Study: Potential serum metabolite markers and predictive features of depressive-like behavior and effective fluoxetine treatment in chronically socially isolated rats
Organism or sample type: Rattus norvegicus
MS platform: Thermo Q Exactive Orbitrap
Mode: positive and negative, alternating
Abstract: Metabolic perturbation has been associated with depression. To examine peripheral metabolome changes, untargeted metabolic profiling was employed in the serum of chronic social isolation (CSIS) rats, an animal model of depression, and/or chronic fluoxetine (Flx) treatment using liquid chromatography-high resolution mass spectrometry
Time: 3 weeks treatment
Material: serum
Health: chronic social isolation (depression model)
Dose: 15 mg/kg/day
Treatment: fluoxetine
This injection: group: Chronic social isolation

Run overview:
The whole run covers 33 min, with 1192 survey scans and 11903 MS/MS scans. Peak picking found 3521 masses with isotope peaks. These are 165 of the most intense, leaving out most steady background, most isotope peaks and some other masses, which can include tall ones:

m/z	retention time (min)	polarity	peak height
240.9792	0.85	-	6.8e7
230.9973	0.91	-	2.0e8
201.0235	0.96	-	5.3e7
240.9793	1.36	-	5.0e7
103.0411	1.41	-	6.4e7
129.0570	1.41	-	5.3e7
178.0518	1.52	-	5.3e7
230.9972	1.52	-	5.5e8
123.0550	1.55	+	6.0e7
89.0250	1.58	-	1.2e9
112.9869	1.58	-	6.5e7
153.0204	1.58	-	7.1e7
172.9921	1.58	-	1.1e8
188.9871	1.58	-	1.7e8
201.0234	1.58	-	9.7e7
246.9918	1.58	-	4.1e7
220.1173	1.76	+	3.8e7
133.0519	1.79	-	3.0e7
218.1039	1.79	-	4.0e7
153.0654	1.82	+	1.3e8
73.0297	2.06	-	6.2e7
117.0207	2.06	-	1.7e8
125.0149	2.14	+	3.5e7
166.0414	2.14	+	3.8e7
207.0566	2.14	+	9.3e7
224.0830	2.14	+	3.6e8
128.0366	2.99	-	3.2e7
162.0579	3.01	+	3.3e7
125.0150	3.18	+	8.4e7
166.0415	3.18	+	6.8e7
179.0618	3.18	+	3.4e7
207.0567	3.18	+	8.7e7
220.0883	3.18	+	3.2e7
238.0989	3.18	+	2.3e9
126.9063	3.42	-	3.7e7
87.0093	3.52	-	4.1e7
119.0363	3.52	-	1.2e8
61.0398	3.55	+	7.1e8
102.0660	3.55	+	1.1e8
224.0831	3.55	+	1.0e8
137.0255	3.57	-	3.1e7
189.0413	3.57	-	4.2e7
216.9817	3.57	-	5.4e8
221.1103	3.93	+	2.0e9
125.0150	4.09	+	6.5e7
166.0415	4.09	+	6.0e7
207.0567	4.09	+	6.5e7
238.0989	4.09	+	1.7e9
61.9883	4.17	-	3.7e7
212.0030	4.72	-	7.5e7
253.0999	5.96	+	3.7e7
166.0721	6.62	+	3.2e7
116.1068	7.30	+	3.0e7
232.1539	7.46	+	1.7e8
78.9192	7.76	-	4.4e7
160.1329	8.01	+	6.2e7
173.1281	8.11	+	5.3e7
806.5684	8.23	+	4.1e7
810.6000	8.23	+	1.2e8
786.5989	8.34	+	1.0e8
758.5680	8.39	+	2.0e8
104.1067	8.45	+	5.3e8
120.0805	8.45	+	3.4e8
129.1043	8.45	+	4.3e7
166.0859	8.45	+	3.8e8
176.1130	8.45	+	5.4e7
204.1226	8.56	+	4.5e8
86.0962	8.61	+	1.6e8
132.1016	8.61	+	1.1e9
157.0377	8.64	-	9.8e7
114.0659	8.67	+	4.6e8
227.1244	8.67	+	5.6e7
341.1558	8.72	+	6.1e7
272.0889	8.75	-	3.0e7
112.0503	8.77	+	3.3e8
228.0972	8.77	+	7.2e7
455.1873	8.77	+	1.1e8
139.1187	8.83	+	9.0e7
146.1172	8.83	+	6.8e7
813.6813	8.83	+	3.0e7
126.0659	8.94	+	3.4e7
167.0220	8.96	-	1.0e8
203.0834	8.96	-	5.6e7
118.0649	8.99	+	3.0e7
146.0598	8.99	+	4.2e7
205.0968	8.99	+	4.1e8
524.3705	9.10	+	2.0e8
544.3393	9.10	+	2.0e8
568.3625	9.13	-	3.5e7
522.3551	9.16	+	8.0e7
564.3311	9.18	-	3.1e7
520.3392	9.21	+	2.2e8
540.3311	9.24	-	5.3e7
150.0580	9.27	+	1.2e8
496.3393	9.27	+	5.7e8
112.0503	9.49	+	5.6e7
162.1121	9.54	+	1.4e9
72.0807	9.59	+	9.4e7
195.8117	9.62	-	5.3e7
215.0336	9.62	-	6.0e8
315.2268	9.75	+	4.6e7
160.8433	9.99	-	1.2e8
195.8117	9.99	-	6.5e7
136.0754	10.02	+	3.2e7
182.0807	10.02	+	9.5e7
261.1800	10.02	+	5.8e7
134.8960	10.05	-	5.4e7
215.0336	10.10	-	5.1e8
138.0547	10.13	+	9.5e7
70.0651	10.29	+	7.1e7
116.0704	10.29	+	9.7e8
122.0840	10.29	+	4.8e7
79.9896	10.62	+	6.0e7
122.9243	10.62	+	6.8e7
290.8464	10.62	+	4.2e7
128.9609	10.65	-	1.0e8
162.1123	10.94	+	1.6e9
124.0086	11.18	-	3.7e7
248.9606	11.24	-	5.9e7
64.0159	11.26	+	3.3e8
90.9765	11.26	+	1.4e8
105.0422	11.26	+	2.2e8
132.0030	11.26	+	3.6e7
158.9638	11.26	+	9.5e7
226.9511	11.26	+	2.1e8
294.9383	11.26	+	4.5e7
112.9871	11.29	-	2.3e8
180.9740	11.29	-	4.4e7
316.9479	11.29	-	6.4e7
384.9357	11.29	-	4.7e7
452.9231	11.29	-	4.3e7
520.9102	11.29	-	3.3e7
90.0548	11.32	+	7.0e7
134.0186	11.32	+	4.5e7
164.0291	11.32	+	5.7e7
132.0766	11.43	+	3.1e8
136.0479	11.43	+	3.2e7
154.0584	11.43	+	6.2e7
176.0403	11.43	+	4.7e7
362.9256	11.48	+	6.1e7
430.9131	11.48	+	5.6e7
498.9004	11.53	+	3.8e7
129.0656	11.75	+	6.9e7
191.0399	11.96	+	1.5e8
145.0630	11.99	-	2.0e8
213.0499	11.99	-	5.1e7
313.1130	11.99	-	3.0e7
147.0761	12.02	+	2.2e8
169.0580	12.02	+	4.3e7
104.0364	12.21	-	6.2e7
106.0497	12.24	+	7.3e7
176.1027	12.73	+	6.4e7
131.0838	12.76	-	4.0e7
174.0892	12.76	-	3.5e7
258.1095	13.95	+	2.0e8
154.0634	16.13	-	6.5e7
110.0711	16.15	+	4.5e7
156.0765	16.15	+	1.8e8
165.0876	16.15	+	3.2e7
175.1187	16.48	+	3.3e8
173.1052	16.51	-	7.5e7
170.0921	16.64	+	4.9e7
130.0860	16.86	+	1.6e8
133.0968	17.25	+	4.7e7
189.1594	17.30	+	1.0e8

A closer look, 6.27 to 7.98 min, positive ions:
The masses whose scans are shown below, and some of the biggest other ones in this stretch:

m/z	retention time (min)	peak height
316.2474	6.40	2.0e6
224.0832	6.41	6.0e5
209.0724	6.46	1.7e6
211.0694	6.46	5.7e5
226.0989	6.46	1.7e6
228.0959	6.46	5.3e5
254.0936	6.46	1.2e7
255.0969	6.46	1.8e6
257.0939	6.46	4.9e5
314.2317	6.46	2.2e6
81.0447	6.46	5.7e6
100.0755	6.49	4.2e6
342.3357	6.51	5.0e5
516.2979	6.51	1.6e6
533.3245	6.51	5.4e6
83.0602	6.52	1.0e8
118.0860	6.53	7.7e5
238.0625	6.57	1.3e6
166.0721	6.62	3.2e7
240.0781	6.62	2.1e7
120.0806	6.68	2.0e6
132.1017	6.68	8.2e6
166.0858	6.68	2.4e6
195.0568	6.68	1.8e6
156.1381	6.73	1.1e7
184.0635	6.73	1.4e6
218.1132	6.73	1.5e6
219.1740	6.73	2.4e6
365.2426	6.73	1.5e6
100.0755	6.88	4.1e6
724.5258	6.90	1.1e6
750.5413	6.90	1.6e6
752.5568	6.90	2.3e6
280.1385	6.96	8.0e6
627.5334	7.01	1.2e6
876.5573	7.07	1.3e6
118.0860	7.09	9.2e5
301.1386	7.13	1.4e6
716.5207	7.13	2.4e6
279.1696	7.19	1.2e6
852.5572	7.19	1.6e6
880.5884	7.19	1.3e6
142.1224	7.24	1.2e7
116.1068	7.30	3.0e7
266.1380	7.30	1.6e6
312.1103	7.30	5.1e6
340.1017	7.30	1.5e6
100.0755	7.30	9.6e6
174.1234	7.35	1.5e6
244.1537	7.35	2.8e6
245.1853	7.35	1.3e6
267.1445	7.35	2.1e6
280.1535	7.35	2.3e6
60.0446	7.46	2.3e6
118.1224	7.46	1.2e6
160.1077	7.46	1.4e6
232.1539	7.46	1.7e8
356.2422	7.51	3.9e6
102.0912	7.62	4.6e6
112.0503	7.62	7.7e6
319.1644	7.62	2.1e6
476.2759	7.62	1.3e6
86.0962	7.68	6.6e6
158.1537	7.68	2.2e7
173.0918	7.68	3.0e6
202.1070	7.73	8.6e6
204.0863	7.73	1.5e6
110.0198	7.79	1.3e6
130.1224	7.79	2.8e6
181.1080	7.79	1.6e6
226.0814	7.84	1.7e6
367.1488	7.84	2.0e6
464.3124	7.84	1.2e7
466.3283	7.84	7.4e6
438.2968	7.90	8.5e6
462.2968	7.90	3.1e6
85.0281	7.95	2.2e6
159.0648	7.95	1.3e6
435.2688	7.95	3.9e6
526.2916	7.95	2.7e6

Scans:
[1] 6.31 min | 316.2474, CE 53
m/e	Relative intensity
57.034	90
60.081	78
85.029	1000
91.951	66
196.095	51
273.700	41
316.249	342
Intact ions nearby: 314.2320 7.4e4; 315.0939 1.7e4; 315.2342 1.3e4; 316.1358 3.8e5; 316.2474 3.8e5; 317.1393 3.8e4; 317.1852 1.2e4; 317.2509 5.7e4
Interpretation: The ion is C17H34NO4+. (p = 1.00). Likely class: Fatty Acyls.
Peaks:
- m/z 57.034 C3H5O+
- m/z 60.081 C3H10N+
- m/z 85.029 C4H5O2+
- m/z 316.249 C17H34NO4+ (precursor)

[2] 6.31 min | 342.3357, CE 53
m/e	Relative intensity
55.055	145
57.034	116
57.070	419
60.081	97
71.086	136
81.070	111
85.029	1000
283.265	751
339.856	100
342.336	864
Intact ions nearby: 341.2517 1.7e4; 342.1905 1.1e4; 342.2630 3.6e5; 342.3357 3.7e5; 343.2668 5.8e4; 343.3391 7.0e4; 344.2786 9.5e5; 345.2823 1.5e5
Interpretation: Best ion formula, uncertain: C21H44NO2+. (p = 0.75) The spectrum may be mixed.
Peaks:
- m/z 55.055 C4H7+
- m/z 57.034 C3H5O+
- m/z 57.070 C4H9+
- m/z 60.081 C3H10N+
- m/z 71.086 C5H11+
- m/z 81.070 C6H9+
- m/z 85.029 C4H5O2+
- m/z 283.265 C18H35O2+
- m/z 342.336 C21H44NO2+ (precursor)
Possible structures for C21H44NO2 [M]+ (probability):
- hexadecanoylcholine, CCCCCCCCCCCCCCCC(=O)OCC[N+](C)(C)C (0.19)
- something else (0.81)

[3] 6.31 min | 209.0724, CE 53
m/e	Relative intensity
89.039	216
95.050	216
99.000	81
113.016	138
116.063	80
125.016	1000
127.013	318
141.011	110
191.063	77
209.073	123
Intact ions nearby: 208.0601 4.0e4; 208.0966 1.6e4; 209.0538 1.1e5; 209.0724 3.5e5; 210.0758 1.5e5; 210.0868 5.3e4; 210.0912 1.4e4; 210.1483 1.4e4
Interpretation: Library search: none. No formula scored well. Neutral losses: C5H8 to 141.011.

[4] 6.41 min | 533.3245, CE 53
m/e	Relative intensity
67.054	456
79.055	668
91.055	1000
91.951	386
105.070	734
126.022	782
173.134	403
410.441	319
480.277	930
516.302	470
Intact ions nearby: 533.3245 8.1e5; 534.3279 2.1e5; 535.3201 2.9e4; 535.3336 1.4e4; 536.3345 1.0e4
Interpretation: [M+NH4]+ of C26H45NO7S; a weak lead is Taurocholic acid, CC(CCC(=O)NCCS(=O)(=O)O)C1CCC2C3C(O)CC4CC(O)CCC4(C)C3CC(O)C12C or something close to it. (p = 0.56). Likely class: Steroids and steroid derivatives.
Peaks:
- m/z 67.054 C5H7+
- m/z 79.055 C6H7+
- m/z 91.055 C7H7+
- m/z 105.070 C8H9+
- m/z 126.022 C2H8NO3S+
- m/z 516.302 C26H46NO7S+
Possible structures for C26H45NO7S [M+NH4]+ (probability):
- Taurocholic acid, CC(CCC(=O)NCCS(=O)(=O)O)C1CCC2C3C(O)CC4CC(O)CCC4(C)C3CC(O)C12C (0.14)
- CC(CCC(=O)O)C1CCC2C3C(O)CC4CC(NCCS(=O)(=O)O)CCC4(C)C3CC(O)C12C (0.07)
- taurohyocholic acid, CC(CCC(=O)NCCS(=O)(=O)O)C1CCC2C3C(O)C(O)C4CC(O)CCC4(C)C3CCC12C (0.07)
- CC(CC(O)C(=O)NCCS(=O)(=O)O)C1CCC2C3C(O)CC4CC(O)CCC4(C)C3CCC12C (0.05)
- CC(CCC(=O)NCCS(=O)(=O)O)C1C(O)CC2C3C(O)CC4CC(O)CCC4(C)C3CCC21C (0.05)
- something else (0.62)

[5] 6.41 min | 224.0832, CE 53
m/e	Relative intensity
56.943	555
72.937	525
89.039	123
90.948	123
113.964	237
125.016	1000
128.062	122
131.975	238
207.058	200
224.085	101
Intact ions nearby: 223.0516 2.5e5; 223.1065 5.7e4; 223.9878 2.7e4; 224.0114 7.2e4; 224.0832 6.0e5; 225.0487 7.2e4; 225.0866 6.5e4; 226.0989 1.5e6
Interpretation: The ion is C12H15ClNO+. Some main peaks are unassigned, so the spectrum may be mixed.

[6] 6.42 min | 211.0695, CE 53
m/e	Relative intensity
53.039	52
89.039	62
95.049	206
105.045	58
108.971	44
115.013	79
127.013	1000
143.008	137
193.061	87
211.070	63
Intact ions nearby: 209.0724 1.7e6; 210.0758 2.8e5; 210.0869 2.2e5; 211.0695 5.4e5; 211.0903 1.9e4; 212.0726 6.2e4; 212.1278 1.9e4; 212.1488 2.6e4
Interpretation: The ion is C12H14ClO+. What was isolated is the M+2 isotope of that ion.

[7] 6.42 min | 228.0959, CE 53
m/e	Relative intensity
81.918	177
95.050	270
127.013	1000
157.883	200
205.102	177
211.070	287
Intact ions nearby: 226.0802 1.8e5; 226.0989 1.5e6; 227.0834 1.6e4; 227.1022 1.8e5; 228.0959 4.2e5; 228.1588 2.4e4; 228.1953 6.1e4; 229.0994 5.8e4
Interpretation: The ion is C12H17ClNO+. What was isolated is the M+2 isotope of that ion.

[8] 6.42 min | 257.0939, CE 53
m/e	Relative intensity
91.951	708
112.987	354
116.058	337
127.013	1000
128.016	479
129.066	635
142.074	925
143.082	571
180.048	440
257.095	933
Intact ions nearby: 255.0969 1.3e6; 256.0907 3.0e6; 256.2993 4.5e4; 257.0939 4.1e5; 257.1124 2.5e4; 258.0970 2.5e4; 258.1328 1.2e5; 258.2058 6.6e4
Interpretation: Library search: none. No formula scored well.

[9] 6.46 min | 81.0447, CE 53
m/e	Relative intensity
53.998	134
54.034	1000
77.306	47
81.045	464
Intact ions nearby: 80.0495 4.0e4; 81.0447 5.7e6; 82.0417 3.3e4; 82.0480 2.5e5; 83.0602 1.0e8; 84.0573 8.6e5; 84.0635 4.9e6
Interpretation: Likely formula C4H4N2 ([M+H]+, ion C4H5N2+). (p = 0.88).
Peaks:
- m/z 54.034 C3H4N+
- m/z 81.045 C4H5N2+ (precursor)
Possible structures for C4H4N2 [M+H]+ (probability):
- Pyrimidine, c1cncnc1 (0.29)
- Pyridazine, c1ccnnc1 (0.07)
- Pyrazine, c1cnccn1 (0.07)
- something else (0.57)

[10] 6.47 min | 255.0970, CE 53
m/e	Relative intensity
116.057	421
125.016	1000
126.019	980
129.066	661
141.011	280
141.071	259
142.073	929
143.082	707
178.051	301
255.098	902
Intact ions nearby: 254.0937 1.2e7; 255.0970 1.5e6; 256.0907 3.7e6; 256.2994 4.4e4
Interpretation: The ion is C13H17ClNO2+. What was isolated is the M+1 isotope of that ion.

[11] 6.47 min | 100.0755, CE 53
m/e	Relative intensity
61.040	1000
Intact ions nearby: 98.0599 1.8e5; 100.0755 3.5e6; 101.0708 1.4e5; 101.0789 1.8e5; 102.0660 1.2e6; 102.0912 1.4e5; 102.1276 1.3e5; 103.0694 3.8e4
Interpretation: Best ion formula, uncertain: C5H10NO+. This scan alone may not settle the call. Some main peaks are unassigned, so the spectrum may be mixed.

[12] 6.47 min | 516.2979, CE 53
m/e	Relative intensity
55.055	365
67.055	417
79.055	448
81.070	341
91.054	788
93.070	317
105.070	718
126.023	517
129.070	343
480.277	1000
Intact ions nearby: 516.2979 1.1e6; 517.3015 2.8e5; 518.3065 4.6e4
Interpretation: The ion is C26H46NO7S+. (p = 1.00). Likely class: Steroids and steroid derivatives.
Peaks:
- m/z 55.055 C4H7+
- m/z 67.055 C5H7+
- m/z 79.055 C6H7+
- m/z 81.070 C6H9+
- m/z 91.054 C7H7+
- m/z 93.070 C7H9+
- m/z 105.070 C8H9+
- m/z 126.023 C2H8NO3S+
- m/z 129.070 C10H9+

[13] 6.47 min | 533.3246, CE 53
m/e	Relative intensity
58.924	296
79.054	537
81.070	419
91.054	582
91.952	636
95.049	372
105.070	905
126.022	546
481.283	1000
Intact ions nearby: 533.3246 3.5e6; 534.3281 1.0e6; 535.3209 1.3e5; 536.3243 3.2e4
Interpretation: Best ion formula, uncertain: C26H49N2O7S+. This scan alone may not settle the call. (p = 0.86).
Peaks:
- m/z 79.054 C6H7+
- m/z 81.070 C6H9+
- m/z 91.054 C7H7+
- m/z 95.049 C6H7O+
- m/z 105.070 C8H9+
- m/z 126.022 C2H8NO3S+
Possible structures for C26H45NO7S [M+NH4]+ (probability):
- taurohyocholic acid, CC(CCC(=O)NCCS(=O)(=O)O)C1CCC2C3C(O)C(O)C4CC(O)CCC4(C)C3CCC12C (0.10)
- CC(CCC(=O)NCCS(=O)(=O)O)C1CCC2C3(O)CCC4CC(O)CCC4(C)C3CC(O)C12C (0.05)
- CC1CC(O)C(O)C2CC(O)C3C(CCC4(C)C(C(C)CCC(=O)NCCS(=O)(=O)O)CCC34)C12 (0.03)
- something else (0.82)

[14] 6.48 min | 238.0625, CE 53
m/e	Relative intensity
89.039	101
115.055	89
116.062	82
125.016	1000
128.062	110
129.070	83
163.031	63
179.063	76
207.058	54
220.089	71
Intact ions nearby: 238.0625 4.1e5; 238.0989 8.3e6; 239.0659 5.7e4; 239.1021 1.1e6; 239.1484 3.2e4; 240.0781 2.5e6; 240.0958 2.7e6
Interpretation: Best ion formula, uncertain: C12H13ClNO2+. (p = 0.75) The spectrum may be mixed.
Peaks:
- m/z 89.039 C7H5+
- m/z 115.055 C9H7+
- m/z 125.016 C7H6Cl+
- m/z 128.062 C10H8+•
- m/z 129.070 C10H9+
- m/z 163.031 C10H8Cl+
- m/z 179.063 C11H12Cl+

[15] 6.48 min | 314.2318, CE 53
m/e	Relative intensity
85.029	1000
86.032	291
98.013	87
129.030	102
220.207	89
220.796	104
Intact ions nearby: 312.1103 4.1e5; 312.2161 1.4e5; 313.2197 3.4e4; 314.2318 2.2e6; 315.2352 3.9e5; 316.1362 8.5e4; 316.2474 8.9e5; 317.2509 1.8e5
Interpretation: Best ion formula, uncertain: C17H32NO4+. (p = 0.71).
Peaks:
- m/z 85.029 C4H5O2+
- m/z 220.207 C15H26N+

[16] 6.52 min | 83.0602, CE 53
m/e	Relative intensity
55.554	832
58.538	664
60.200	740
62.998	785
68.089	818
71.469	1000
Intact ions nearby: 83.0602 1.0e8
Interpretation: The ion is C4H7N2+. This scan alone may not settle the call. Some main peaks are unassigned, so the spectrum may be mixed.

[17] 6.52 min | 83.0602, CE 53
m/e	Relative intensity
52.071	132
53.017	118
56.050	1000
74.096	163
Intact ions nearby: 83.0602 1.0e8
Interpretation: Likely formula C4H6N2 ([M+H]+, ion C4H7N2+). (p = 0.77).
Peaks:
- m/z 56.050 C3H6N+
Possible structures for C4H6N2 [M+H]+ (probability):
- Fomepizole, Cc1cn[nH]c1 (0.41)
- 1-Methylimidazole, Cn1ccnc1 (0.12)
- 4-methylimidazole, Cc1cnc[nH]1 (0.06)
- something else (0.41)

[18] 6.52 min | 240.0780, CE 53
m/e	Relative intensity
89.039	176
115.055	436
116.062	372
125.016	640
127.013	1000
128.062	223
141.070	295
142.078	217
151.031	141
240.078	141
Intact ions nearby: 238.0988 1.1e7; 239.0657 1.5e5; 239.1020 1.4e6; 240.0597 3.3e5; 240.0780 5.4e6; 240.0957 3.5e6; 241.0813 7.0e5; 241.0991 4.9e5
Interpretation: The ion is C12H15ClNO2+. (p = 1.00). Likely class: Benzene and substituted derivatives.
Peaks:
- m/z 89.039 C7H5+
- m/z 115.055 C9H7+
- m/z 116.062 C9H8+•
- m/z 125.016 C7H6Cl+
- m/z 128.062 C10H8+•
- m/z 141.070 C11H9+
- m/z 142.078 C11H10+•
- m/z 151.031 C9H8Cl+
- m/z 240.078 C12H15ClNO2+ (precursor)

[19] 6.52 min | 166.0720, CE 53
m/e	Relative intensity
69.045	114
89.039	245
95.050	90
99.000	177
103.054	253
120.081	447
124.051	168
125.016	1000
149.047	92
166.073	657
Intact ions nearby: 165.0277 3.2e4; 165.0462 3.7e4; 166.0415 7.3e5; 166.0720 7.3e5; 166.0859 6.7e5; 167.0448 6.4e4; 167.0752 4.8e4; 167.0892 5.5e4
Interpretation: Likely formula C6H7N5O ([M+H]+, ion C6H8N5O+). Some main peaks are unassigned, so the spectrum may be mixed. The spectrum may be mixed.

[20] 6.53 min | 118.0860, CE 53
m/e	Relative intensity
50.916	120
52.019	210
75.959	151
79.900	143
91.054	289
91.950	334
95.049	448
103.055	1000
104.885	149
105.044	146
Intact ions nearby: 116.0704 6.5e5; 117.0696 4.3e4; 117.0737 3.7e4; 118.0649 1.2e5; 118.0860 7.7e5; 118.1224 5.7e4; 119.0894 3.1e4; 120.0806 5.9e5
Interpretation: The ion is C5H12NO2+. Some main peaks are unassigned, so the spectrum may be mixed.

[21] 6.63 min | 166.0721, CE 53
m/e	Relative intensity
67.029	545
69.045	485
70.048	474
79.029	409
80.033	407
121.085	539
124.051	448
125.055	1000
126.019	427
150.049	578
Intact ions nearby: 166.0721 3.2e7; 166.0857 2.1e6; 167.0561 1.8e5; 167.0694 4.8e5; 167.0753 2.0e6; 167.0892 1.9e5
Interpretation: Likely formula C6H7N5O ([M+H]+, ion C6H8N5O+). Some main peaks are unassigned, so the spectrum may be mixed.

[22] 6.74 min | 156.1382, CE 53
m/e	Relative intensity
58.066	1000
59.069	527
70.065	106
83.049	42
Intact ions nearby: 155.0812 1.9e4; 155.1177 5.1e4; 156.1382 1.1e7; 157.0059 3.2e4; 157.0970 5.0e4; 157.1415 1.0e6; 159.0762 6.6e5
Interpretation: Likely Triacetonamine, CC1(C)CC(=O)CC(C)(C)N1 (C9H17NO, [M+H]+). (p = 0.86). Likely class: Piperidines.
Peaks:
- m/z 58.066 C3H8N+
- m/z 70.065 C4H8N+
- m/z 83.049 C5H7O+
Possible structures for C9H17NO [M+H]+ (probability):
- Triacetonamine, CC1(C)CC(=O)CC(C)(C)N1 (0.86)
- something else (0.14)

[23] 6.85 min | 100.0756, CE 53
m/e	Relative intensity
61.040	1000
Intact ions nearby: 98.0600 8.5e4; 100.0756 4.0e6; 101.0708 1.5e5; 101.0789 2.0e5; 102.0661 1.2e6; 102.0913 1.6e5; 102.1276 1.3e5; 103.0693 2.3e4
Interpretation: Best ion formula, uncertain: C5H10NO+. Some main peaks are unassigned, so the spectrum may be mixed.

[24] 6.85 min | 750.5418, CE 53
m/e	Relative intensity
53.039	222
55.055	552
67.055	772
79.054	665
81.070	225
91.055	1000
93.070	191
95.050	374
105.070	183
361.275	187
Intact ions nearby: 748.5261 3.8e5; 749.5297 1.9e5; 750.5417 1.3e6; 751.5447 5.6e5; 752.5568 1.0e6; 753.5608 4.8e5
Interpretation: Best ion formula, uncertain: C43H77NO7P+. (p = 0.57).
Peaks:
- m/z 53.039 C4H5+
- m/z 55.055 C4H7+
- m/z 67.055 C5H7+
- m/z 79.054 C6H7+
- m/z 81.070 C6H9+
- m/z 91.055 C7H7+
- m/z 93.070 C7H9+
- m/z 95.050 C6H7O+
- m/z 105.070 C8H9+
- m/z 361.275 C23H37O3+

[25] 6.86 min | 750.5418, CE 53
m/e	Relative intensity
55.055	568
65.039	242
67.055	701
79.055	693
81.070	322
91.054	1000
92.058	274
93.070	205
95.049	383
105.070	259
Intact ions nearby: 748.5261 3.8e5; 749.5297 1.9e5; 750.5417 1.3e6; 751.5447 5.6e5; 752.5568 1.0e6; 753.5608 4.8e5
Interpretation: Best ion formula, uncertain: C43H77NO7P+. (p = 0.57).
Peaks:
- m/z 55.055 C4H7+
- m/z 65.039 C5H5+
- m/z 67.055 C5H7+
- m/z 79.055 C6H7+
- m/z 81.070 C6H9+
- m/z 91.054 C7H7+
- m/z 93.070 C7H9+
- m/z 95.049 C6H7O+
- m/z 105.070 C8H9+

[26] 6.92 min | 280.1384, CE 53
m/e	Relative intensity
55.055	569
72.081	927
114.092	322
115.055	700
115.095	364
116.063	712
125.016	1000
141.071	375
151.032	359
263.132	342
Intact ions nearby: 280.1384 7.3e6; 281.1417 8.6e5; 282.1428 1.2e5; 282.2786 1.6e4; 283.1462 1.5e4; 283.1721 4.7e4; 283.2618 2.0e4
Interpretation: The ion is C11H22NO7+. This scan alone may not settle the call.

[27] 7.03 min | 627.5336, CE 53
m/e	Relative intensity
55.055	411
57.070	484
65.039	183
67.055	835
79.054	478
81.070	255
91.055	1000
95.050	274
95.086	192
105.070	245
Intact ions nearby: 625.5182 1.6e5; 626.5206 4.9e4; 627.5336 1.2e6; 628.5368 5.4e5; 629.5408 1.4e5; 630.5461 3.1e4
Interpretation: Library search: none. Formula candidates: C41H71O4+ 0.89. Under C41H71O4+: peaks explained: 105.070 C8H9+, 95.086 C7H11+, 95.050 C6H7O+, 91.055 C7H7+, 81.070 C6H9+, 79.054 C6H7+, 67.055 C5H7+, 65.039 C5H5+, 57.070 C4H9+, 55.055 C4H7+.

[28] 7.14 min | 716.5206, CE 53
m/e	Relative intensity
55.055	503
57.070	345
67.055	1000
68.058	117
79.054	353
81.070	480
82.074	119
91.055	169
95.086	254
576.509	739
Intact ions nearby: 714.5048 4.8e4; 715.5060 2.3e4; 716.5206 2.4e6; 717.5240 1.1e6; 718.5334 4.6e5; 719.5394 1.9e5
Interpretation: Best ion formula, uncertain: C39H75NO8P+. (p = 0.80).
Peaks:
- m/z 55.055 C4H7+
- m/z 57.070 C4H9+
- m/z 67.055 C5H7+
- m/z 79.054 C6H7+
- m/z 81.070 C6H9+
- m/z 91.055 C7H7+
- m/z 95.086 C7H11+

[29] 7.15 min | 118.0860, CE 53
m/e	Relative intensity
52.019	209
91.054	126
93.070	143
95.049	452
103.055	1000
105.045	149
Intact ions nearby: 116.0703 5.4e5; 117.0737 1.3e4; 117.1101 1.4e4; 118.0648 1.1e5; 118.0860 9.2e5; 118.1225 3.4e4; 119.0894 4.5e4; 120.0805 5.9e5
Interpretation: The ion is C5H12NO2+. Some main peaks are unassigned, so the spectrum may be mixed.

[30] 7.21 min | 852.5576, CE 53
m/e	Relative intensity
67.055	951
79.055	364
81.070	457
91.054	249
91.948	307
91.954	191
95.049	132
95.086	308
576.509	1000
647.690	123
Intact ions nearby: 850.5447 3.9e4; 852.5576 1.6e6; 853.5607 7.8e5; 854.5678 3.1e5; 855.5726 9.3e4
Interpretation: Best ion formula, uncertain: C43H83NO13P+. This scan alone may not settle the call. (p = 0.78).
Peaks:
- m/z 67.055 C5H7+
- m/z 79.055 C6H7+
- m/z 81.070 C6H9+
- m/z 91.054 C7H7+
- m/z 95.049 C6H7O+
- m/z 95.086 C7H11+

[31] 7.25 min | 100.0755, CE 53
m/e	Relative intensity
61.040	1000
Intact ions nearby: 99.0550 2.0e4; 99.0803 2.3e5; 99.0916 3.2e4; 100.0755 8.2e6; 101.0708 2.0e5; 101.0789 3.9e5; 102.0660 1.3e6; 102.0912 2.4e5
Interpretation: Best ion formula, uncertain: C5H10NO+. Some main peaks are unassigned, so the spectrum may be mixed.

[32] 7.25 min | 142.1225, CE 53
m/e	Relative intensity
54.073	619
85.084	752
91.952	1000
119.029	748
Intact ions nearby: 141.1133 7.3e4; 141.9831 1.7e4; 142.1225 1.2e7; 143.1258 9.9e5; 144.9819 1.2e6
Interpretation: The ion is C8H16NO+. Some main peaks are unassigned, so the spectrum may be mixed.

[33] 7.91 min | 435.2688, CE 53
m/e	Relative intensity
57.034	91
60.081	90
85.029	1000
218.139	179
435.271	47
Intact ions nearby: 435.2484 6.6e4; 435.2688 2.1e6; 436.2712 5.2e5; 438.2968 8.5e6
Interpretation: Best ion formula, uncertain: C20H39N2O8+. Another ion of the same compound would help confirm this. (p = 0.66).
Peaks:
- m/z 57.034 C3H5O+
- m/z 60.081 C3H10N+
- m/z 85.029 C4H5O2+
- m/z 218.139 C10H20NO4+
- m/z 435.271 C20H39N2O8+ (precursor)

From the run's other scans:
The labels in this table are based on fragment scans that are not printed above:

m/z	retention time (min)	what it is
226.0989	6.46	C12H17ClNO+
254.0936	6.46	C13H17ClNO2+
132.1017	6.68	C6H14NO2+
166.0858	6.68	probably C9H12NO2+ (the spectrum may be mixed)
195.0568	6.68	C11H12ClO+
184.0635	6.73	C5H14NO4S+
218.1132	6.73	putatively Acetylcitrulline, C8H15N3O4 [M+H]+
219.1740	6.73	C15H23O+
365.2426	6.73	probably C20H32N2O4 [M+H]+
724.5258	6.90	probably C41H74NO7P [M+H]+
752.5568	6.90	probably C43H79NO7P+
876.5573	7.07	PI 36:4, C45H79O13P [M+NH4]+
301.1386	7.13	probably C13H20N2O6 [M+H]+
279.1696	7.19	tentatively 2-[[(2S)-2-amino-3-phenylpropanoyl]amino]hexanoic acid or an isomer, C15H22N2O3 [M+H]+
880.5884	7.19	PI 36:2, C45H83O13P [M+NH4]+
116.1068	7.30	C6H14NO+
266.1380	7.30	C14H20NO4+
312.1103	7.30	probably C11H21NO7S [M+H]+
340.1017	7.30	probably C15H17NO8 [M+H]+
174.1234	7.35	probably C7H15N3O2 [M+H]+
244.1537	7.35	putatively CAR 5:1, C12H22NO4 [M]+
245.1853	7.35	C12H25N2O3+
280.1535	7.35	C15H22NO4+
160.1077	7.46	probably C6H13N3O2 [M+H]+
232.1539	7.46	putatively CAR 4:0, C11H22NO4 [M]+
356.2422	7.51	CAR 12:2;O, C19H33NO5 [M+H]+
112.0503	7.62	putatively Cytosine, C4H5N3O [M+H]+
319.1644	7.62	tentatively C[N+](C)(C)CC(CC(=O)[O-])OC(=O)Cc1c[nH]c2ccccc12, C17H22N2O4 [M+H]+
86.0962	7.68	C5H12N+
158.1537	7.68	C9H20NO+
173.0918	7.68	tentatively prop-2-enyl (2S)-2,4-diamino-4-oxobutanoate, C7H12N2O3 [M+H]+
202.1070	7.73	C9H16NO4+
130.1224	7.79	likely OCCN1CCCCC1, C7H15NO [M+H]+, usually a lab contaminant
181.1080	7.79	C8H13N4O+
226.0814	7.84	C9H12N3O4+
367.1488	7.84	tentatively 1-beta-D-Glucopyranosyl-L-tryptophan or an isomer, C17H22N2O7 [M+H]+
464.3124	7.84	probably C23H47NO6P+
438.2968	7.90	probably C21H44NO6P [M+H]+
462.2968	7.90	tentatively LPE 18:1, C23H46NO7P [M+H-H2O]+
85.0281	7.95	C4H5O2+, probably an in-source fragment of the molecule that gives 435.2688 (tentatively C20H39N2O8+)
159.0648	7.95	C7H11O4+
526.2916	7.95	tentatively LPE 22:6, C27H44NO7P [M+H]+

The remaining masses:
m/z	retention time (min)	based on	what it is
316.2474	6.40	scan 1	C17H34NO4+
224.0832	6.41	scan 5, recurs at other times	probably C12H15ClNO+ (the spectrum may be mixed) (perhaps background, or a peak's tail)
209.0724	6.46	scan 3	no label
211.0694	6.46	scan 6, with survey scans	probably an isotope peak of 209.0724
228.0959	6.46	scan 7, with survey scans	probably an isotope peak of 226.0989
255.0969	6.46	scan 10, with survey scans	probably an isotope peak of 254.0936
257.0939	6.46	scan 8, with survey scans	probably an isotope peak of 254.0936
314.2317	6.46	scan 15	tentatively C17H32NO4+
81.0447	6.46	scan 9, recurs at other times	probably C4H4N2 [M+H]+ (perhaps background, or a peak's tail)
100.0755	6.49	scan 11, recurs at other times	tentatively C5H10NO+ (the spectrum may be mixed) (perhaps background, or a peak's tail)
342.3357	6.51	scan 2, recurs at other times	tentatively C21H44NO2+ (the spectrum may be mixed) (perhaps background, or a peak's tail)
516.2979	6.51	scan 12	C26H46NO7S+
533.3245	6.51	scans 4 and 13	tentatively Taurocholic acid or an isomer, C26H45NO7S [M+NH4]+
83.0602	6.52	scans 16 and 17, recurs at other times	probably C4H6N2 [M+H]+ (perhaps background, or a peak's tail)
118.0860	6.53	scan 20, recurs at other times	probably C5H12NO2+ (the spectrum may be mixed) (perhaps background, or a peak's tail)
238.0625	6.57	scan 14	tentatively C12H13ClNO2+ (the spectrum may be mixed)
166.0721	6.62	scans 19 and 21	probably C6H7N5O [M+H]+ (the spectrum may be mixed)
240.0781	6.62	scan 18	C12H15ClNO2+
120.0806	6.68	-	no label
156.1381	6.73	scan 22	likely Triacetonamine, C9H17NO [M+H]+, usually a lab contaminant
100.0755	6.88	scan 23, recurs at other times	tentatively C5H10NO+ (the spectrum may be mixed) (perhaps background, or a peak's tail)
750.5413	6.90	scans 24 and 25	tentatively C43H77NO7P+
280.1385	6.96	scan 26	probably C11H22NO7+
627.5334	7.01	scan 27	no label
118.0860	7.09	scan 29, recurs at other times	probably C5H12NO2+ (the spectrum may be mixed) (perhaps background, or a peak's tail)
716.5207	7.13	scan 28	tentatively C39H75NO8P+
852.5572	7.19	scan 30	tentatively C43H83NO13P+
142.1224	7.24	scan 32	probably C8H16NO+ (the spectrum may be mixed)
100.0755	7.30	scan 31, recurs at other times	tentatively C5H10NO+ (the spectrum may be mixed) (perhaps background, or a peak's tail)
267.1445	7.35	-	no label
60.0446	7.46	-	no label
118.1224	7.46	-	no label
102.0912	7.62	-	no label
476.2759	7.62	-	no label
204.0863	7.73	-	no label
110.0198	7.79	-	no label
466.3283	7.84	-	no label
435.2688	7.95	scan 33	tentatively C20H39N2O8+